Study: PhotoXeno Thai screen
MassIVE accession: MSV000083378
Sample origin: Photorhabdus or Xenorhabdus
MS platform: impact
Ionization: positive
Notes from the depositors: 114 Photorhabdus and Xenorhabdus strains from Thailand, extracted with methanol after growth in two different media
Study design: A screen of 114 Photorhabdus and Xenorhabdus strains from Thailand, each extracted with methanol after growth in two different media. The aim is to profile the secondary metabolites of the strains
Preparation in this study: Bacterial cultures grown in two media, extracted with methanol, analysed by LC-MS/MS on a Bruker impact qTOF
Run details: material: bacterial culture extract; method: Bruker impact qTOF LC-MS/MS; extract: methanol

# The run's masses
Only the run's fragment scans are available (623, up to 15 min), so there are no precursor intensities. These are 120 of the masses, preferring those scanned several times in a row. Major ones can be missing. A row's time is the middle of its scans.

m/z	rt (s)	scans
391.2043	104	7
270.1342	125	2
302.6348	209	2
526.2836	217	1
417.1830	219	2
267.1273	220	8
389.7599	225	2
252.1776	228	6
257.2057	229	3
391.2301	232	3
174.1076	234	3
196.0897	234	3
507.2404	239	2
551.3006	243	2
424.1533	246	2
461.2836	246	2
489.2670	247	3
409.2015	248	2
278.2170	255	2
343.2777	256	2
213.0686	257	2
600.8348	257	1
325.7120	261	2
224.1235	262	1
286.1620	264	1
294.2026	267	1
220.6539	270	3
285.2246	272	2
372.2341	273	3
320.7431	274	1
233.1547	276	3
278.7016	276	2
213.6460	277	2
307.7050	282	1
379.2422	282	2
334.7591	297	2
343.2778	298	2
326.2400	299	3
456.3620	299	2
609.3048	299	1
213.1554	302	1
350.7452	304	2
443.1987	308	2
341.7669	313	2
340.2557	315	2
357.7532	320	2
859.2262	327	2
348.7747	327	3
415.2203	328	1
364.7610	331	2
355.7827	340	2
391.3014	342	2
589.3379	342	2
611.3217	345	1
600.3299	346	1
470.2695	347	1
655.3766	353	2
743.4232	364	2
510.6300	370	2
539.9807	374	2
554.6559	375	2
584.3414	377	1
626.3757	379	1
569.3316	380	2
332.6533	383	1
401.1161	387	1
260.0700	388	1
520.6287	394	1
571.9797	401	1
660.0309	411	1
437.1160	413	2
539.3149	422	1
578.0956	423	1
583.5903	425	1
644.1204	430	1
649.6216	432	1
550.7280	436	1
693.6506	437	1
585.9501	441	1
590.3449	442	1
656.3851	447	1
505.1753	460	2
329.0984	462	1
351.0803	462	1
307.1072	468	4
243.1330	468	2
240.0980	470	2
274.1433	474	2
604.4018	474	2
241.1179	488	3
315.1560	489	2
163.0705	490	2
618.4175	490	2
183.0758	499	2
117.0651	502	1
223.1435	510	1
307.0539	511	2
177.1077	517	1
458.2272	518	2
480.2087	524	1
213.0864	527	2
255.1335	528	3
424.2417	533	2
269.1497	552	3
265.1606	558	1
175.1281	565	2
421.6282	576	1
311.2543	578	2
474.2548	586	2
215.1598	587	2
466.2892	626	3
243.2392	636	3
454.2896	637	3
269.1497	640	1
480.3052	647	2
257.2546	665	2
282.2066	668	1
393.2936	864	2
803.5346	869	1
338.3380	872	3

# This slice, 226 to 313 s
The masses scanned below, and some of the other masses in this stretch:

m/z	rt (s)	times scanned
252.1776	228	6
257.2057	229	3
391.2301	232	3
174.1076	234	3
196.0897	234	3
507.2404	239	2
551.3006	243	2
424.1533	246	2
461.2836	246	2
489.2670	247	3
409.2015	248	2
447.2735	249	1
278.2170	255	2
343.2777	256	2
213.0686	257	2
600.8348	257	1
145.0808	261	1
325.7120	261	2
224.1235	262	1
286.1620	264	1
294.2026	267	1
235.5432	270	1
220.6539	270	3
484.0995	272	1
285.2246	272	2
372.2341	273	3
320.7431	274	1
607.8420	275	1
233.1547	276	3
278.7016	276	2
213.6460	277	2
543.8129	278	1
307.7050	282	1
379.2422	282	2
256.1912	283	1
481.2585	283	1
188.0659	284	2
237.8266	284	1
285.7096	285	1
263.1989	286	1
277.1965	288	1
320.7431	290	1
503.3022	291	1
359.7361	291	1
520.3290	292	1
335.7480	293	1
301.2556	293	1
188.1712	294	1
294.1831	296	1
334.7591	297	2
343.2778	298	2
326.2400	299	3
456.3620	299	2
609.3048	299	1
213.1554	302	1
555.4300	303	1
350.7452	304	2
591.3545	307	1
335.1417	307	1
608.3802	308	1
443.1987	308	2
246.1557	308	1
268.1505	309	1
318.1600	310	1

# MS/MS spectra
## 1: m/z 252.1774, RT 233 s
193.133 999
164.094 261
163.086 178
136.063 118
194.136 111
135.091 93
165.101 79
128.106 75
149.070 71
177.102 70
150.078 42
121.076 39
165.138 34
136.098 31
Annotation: Likely formula C12H21N5O ([M+H]+, ion C12H22N5O+). Confidence 0.97. Class: Diazines.
Peak assignments:
- 128.106 C7H14NO+
- 135.091 C8H11N2+
- 149.070 C8H9N2O+
- 163.086 C9H11N2O+ (loss of C3H11N3)
- 165.101 C9H13N2O+ (loss of C3H9N3)
- 193.133 C11H17N2O+ (loss of CH5N3)
Possible structures for C12H21N5O [M+H]+ (probability):
- CC(C)C1C(=O)C(CCCNC(=N)N)=NC=C1N: 0.21
- CCC(C)c1ncc(CCCNC(=N)N)[nH]c1=O (in silico): 0.09
- Arglecin, CC(C)Cc1ncc(CCCNC(=N)N)[nH]c1=O: 0.07
- other: 0.63

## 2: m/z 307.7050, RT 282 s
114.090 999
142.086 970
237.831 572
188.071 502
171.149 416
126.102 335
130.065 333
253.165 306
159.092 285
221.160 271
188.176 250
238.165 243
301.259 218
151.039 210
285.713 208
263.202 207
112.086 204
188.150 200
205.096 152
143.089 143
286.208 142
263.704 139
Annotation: Not annotated.

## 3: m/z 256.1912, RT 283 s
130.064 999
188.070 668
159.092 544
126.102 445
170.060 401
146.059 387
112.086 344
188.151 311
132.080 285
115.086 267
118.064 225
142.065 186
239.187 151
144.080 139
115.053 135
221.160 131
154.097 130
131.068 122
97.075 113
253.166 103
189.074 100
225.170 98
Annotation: Unassigned.

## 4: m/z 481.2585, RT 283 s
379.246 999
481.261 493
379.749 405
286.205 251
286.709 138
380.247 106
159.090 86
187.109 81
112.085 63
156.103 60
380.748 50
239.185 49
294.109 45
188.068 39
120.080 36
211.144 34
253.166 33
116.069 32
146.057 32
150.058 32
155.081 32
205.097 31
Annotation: Tentative composition C20H42NaO11+. This ion alone may not settle the call. Much of the strong signal is not assigned to this ion.

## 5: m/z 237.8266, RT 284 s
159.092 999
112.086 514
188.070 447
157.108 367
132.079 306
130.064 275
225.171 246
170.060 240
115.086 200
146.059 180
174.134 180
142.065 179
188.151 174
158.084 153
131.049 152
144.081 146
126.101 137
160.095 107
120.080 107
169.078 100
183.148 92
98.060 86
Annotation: Unassigned.

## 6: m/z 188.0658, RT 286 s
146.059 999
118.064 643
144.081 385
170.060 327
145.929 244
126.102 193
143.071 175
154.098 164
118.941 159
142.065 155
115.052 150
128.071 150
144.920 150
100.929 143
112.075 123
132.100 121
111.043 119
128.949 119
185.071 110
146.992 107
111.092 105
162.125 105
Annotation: Tentative composition C9H11NNaO2+. This ion alone may not settle the call.

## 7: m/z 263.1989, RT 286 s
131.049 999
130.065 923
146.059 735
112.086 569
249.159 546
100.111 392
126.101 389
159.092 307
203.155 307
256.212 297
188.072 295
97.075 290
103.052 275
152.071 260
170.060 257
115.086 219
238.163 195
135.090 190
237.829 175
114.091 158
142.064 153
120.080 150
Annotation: Fragments with one fitting formula: 115.086 C5H11N2O+, 100.111 C6H14N+.

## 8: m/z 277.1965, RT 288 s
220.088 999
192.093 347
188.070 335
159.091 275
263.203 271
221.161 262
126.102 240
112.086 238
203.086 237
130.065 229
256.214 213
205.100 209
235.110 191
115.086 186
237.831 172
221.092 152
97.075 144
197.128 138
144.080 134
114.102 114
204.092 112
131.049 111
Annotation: Fragments with one fitting formula: 115.086 C5H11N2O+.

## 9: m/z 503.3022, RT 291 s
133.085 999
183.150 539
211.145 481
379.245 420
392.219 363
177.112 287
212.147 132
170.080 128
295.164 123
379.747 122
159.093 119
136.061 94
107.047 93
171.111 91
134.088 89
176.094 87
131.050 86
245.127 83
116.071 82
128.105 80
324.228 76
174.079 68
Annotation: Ion formula C22H47O12+; adduct and structure open. A better scan would help confirm this.

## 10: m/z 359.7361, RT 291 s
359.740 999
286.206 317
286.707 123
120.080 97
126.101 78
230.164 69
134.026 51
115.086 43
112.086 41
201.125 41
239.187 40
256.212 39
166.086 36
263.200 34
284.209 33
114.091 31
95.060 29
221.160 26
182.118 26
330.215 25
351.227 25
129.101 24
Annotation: Fragments with one fitting formula: 115.086 C5H11N2O+.

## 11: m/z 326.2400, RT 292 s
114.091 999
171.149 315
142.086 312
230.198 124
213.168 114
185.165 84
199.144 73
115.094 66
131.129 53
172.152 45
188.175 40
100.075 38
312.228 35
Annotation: Fragments with one fitting formula: 131.129 C5H15N4+. Ranked ion formulas (unconfirmed): C17H32N3O3+, score 0.16.

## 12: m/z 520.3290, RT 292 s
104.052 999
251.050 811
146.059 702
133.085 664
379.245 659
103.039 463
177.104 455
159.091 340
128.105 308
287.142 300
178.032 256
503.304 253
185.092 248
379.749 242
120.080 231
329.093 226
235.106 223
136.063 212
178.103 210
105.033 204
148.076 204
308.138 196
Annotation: Tentative composition C22H50NO12+. A better scan would help confirm this.

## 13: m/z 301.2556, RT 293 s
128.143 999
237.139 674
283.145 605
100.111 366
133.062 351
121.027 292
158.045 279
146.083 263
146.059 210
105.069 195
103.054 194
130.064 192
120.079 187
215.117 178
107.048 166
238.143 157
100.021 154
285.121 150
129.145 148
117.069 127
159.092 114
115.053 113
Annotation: Fragments with one fitting formula: 100.111 C6H14N+.

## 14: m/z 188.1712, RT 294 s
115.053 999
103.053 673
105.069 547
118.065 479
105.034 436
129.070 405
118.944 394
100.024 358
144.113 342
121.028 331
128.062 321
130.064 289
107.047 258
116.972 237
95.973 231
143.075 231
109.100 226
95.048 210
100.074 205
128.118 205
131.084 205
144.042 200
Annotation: Not annotated.

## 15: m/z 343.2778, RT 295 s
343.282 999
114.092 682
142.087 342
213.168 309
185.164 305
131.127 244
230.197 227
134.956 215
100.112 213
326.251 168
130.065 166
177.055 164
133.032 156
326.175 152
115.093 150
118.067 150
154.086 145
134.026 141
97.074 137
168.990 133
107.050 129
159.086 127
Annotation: Tentative composition C16H35N6O2+. A better scan would help confirm this. Confidence 0.77.
Peak assignments:
- 97.074 C5H9N2+
- 100.112 C6H14N+
- 107.050 C7H7O+
- 114.092 C6H12NO+
- 130.065 C9H8N+
- 131.127 C5H15N4+
- 142.087 C7H12NO2+
- 154.086 C8H12NO2+
- 159.086 C5H11N4O2+
- 185.164 C10H21N2O+
- 213.168 C10H21N4O+
- 230.197 C10H24N5O+
- 326.251 C16H32N5O2+ (loss of NH3)
- 343.282 C16H35N6O2+ precursor

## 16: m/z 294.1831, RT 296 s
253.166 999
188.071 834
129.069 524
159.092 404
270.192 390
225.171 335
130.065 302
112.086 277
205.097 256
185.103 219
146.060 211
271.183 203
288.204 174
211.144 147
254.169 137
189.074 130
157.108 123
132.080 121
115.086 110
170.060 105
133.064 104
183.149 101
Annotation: Fragments with one fitting formula: 115.086 C5H11N2O+.

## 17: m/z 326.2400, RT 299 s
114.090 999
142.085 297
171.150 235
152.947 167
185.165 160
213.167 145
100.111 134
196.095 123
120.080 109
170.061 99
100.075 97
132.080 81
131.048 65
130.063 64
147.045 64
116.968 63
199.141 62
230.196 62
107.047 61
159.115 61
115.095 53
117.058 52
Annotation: Fragments with one fitting formula: 100.111 C6H14N+. Ranked ion formulas (unconfirmed): C17H32N3O3+, score 0.17.

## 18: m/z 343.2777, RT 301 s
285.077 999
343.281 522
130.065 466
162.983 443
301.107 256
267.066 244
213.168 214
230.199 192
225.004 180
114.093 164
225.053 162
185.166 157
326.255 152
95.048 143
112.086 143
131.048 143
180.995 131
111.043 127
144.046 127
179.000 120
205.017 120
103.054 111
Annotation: Tentative composition C16H35N6O2+. A better scan would help confirm this. Much of the strong signal is not assigned to this ion.

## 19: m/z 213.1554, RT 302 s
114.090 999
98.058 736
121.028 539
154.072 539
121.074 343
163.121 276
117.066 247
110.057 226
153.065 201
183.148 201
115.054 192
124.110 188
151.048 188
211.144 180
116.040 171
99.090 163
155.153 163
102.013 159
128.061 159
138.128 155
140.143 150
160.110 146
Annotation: Fragments with one fitting formula: 140.143 C9H18N+, 138.128 C9H16N+.

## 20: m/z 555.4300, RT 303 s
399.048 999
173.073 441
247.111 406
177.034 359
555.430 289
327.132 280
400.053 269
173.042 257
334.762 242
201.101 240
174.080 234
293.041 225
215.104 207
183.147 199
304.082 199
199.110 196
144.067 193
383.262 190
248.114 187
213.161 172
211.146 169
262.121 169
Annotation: Not annotated.

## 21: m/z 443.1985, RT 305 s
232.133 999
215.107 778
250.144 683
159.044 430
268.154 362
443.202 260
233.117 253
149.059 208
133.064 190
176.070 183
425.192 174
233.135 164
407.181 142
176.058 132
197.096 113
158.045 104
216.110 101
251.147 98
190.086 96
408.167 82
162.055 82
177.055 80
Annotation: Likely Amicoumacin B, CC(C)CC(NC(=O)C(O)C(O)C(N)CC(=O)O)C(O)Cc1cccc(O)c1C(=O)O (C20H30N2O9, [M+H]+). Confidence 0.74. Class: Carboxylic acids and derivatives.
Peak assignments:
- 133.064 C9H9O+
- 149.059 C9H9O2+
- 158.045 C6H8NO4+
- 159.044 C10H7O2+
- 162.055 C9H8NO2+
- 176.070 C10H10NO2+
- 177.055 C10H9O3+
- 190.086 C11H12NO2+
- 197.096 C14H13O+
- 215.107 C14H15O2+
- 232.133 C14H18NO2+
- 233.117 C14H17O3+
- 250.144 C14H20NO3+
- 268.154 C14H22NO4+ from *NC(CC(C)C)C(O)Cc1cccc(O)c1C(=O)O
- 407.181 C20H27N2O7+ (loss of 2 H2O)
- 408.167 C20H26NO8+ (loss of H2O + NH3)
- 425.192 C20H29N2O8+ (loss of H2O)
- 443.202 C20H31N2O9+ precursor
Possible structures for C20H30N2O9 [M+H]+ (probability):
- Amicoumacin B, CC(C)CC(NC(=O)C(O)C(O)C(N)CC(=O)O)C(O)Cc1cccc(O)c1C(=O)O: 0.74
- other: 0.26

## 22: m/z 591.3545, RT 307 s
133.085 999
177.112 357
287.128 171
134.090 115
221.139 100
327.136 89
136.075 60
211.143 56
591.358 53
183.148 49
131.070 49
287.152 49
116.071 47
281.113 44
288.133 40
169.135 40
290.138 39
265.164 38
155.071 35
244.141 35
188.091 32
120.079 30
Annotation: Likely HO-PEG13-OH, OCCOCCOCCOCCOCCOCCOCCOCCOCCOCCOCCOCCOCCO (C26H54O14, [M+H]+). Confidence 0.85. Class: Organooxygen compounds.
Peak assignments:
- 131.070 C6H11O3+
- 221.139 C10H21O5+ from *CCOCCOCCOCCOCCO
- 281.113 C18H17O3+
- 287.128 C17H19O4+
- 591.358 C26H55O14+ precursor
Possible structures for C26H54O14 [M+H]+ (probability):
- HO-PEG13-OH, OCCOCCOCCOCCOCCOCCOCCOCCOCCOCCOCCOCCOCCO: 0.85
- other: 0.15

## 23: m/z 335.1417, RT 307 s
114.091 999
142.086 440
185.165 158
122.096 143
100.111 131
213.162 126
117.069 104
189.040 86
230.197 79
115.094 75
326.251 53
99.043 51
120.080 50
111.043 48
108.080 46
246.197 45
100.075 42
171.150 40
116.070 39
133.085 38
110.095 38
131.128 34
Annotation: Tentatively Lipoyllysine, NC(CCCCNC(=O)CCCCC1CCSS1)C(=O)O (C14H26N2O3S2, [M+H]+). A better scan would help confirm this. Confidence 0.62.
Peak assignments:
- 99.043 C5H7O2+
- 100.075 C5H10NO+
- 100.111 C6H14N+
- 108.080 C7H10N+
- 111.043 C6H7O2+
- 114.091 C6H12NO+
- 117.069 C9H9+
- 120.080 C8H10N+
- 122.096 C8H12N+
- 142.086 C7H12NO2+
- 171.150 C9H19N2O+
- 185.165 C10H21N2O+
- 189.040 C8H13OS2+
Possible structures for C14H26N2O3S2 [M+H]+ (probability):
- Lipoyllysine, NC(CCCCNC(=O)CCCCC1CCSS1)C(=O)O: 0.62
- other: 0.38

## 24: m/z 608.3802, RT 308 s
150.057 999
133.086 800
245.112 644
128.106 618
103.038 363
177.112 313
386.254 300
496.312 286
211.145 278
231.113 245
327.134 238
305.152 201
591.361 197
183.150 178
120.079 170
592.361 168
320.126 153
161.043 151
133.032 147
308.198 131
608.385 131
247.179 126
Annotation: Elutes with scan 22, and together they fit one molecule, C26H54O14, as [M+H]+ there and [M+NH4]+ here. The ion is then C26H58NO14+.
Peak assignments:
- 103.038 C4H7O3+
- 161.043 C6H9O5+
- 211.145 C16H19+
- 305.152 C21H21O2+
- 308.198 C21H26NO+
- 496.312 C23H46NO10+
- 591.361 C26H55O14+ (loss of NH3)
- 608.385 C26H58NO14+ precursor

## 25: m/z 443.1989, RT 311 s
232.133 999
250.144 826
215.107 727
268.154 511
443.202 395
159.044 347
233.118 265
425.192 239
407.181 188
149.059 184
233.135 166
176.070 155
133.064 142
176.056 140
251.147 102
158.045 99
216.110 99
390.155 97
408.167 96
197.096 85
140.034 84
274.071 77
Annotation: Likely Amicoumacin B, CC(C)CC(NC(=O)C(O)C(O)C(N)CC(=O)O)C(O)Cc1cccc(O)c1C(=O)O (C20H30N2O9, [M+H]+). Confidence 0.74. Class: Carboxylic acids and derivatives.
Peak assignments:
- 133.064 C9H9O+
- 140.034 C6H6NO3+
- 149.059 C9H9O2+
- 158.045 C6H8NO4+
- 159.044 C10H7O2+
- 176.070 C10H10NO2+
- 197.096 C14H13O+
- 215.107 C14H15O2+
- 232.133 C14H18NO2+
- 250.144 C14H20NO3+
- 268.154 C14H22NO4+ from *NC(CC(C)C)C(O)Cc1cccc(O)c1C(=O)O
- 390.155 C20H24NO7+ (loss of 2 H2O + NH3)
- 407.181 C20H27N2O7+ (loss of 2 H2O)
- 408.167 C20H26NO8+ (loss of H2O + NH3)
- 425.192 C20H29N2O8+ (loss of H2O)
- 443.202 C20H31N2O9+ precursor
Possible structures for C20H30N2O9 [M+H]+ (probability):
- Amicoumacin B, CC(C)CC(NC(=O)C(O)C(O)C(N)CC(=O)O)C(O)Cc1cccc(O)c1C(=O)O: 0.74
- other: 0.26

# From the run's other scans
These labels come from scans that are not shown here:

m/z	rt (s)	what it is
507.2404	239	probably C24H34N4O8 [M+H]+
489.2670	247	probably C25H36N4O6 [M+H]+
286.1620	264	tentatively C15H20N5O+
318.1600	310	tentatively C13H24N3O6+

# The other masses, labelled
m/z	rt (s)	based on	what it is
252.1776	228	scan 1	probably C12H21N5O [M+H]+
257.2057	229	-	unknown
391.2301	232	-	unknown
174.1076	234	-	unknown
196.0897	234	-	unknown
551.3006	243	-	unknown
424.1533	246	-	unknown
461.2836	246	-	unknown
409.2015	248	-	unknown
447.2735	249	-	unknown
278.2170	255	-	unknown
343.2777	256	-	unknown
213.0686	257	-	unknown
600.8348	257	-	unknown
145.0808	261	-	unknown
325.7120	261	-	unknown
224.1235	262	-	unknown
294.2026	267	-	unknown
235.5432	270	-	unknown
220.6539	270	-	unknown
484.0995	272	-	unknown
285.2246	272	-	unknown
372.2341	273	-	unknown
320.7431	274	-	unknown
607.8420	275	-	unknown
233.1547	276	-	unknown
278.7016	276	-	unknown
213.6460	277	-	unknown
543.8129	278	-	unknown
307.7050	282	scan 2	unknown
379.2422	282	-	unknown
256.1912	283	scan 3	unknown
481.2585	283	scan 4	tentatively C20H42NaO11+ (the spectrum may be mixed)
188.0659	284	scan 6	tentatively C9H11NNaO2+
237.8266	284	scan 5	unknown
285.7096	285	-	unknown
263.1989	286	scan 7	unknown
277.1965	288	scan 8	unknown
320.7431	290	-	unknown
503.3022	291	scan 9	probably C22H47O12+
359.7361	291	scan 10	unknown
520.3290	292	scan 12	tentatively C22H50NO12+
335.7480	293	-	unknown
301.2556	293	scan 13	unknown
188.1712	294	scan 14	unknown
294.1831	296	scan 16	unknown
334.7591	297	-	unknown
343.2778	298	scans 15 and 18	tentatively C16H35N6O2+
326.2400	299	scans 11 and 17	unknown
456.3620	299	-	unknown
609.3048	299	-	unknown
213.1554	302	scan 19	unknown
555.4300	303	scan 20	unknown
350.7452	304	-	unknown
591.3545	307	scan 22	likely HO-PEG13-OH, C26H54O14 [M+H]+, usually a lab contaminant
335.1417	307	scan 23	tentatively Lipoyllysine, C14H26N2O3S2 [M+H]+
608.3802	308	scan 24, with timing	probably [M+NH4]+ of the molecule that gives 591.3545 (likely HO-PEG13-OH), usually a lab contaminant
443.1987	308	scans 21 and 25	likely Amicoumacin B, C20H30N2O9 [M+H]+
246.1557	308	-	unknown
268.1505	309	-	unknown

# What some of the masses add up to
- At 307 s, 2 masses probably come from one molecule, likely HO-PEG13-OH (C26H54O14), usually a lab contaminant: 591.3545 [M+H]+ and 608.3802 [M+NH4]+.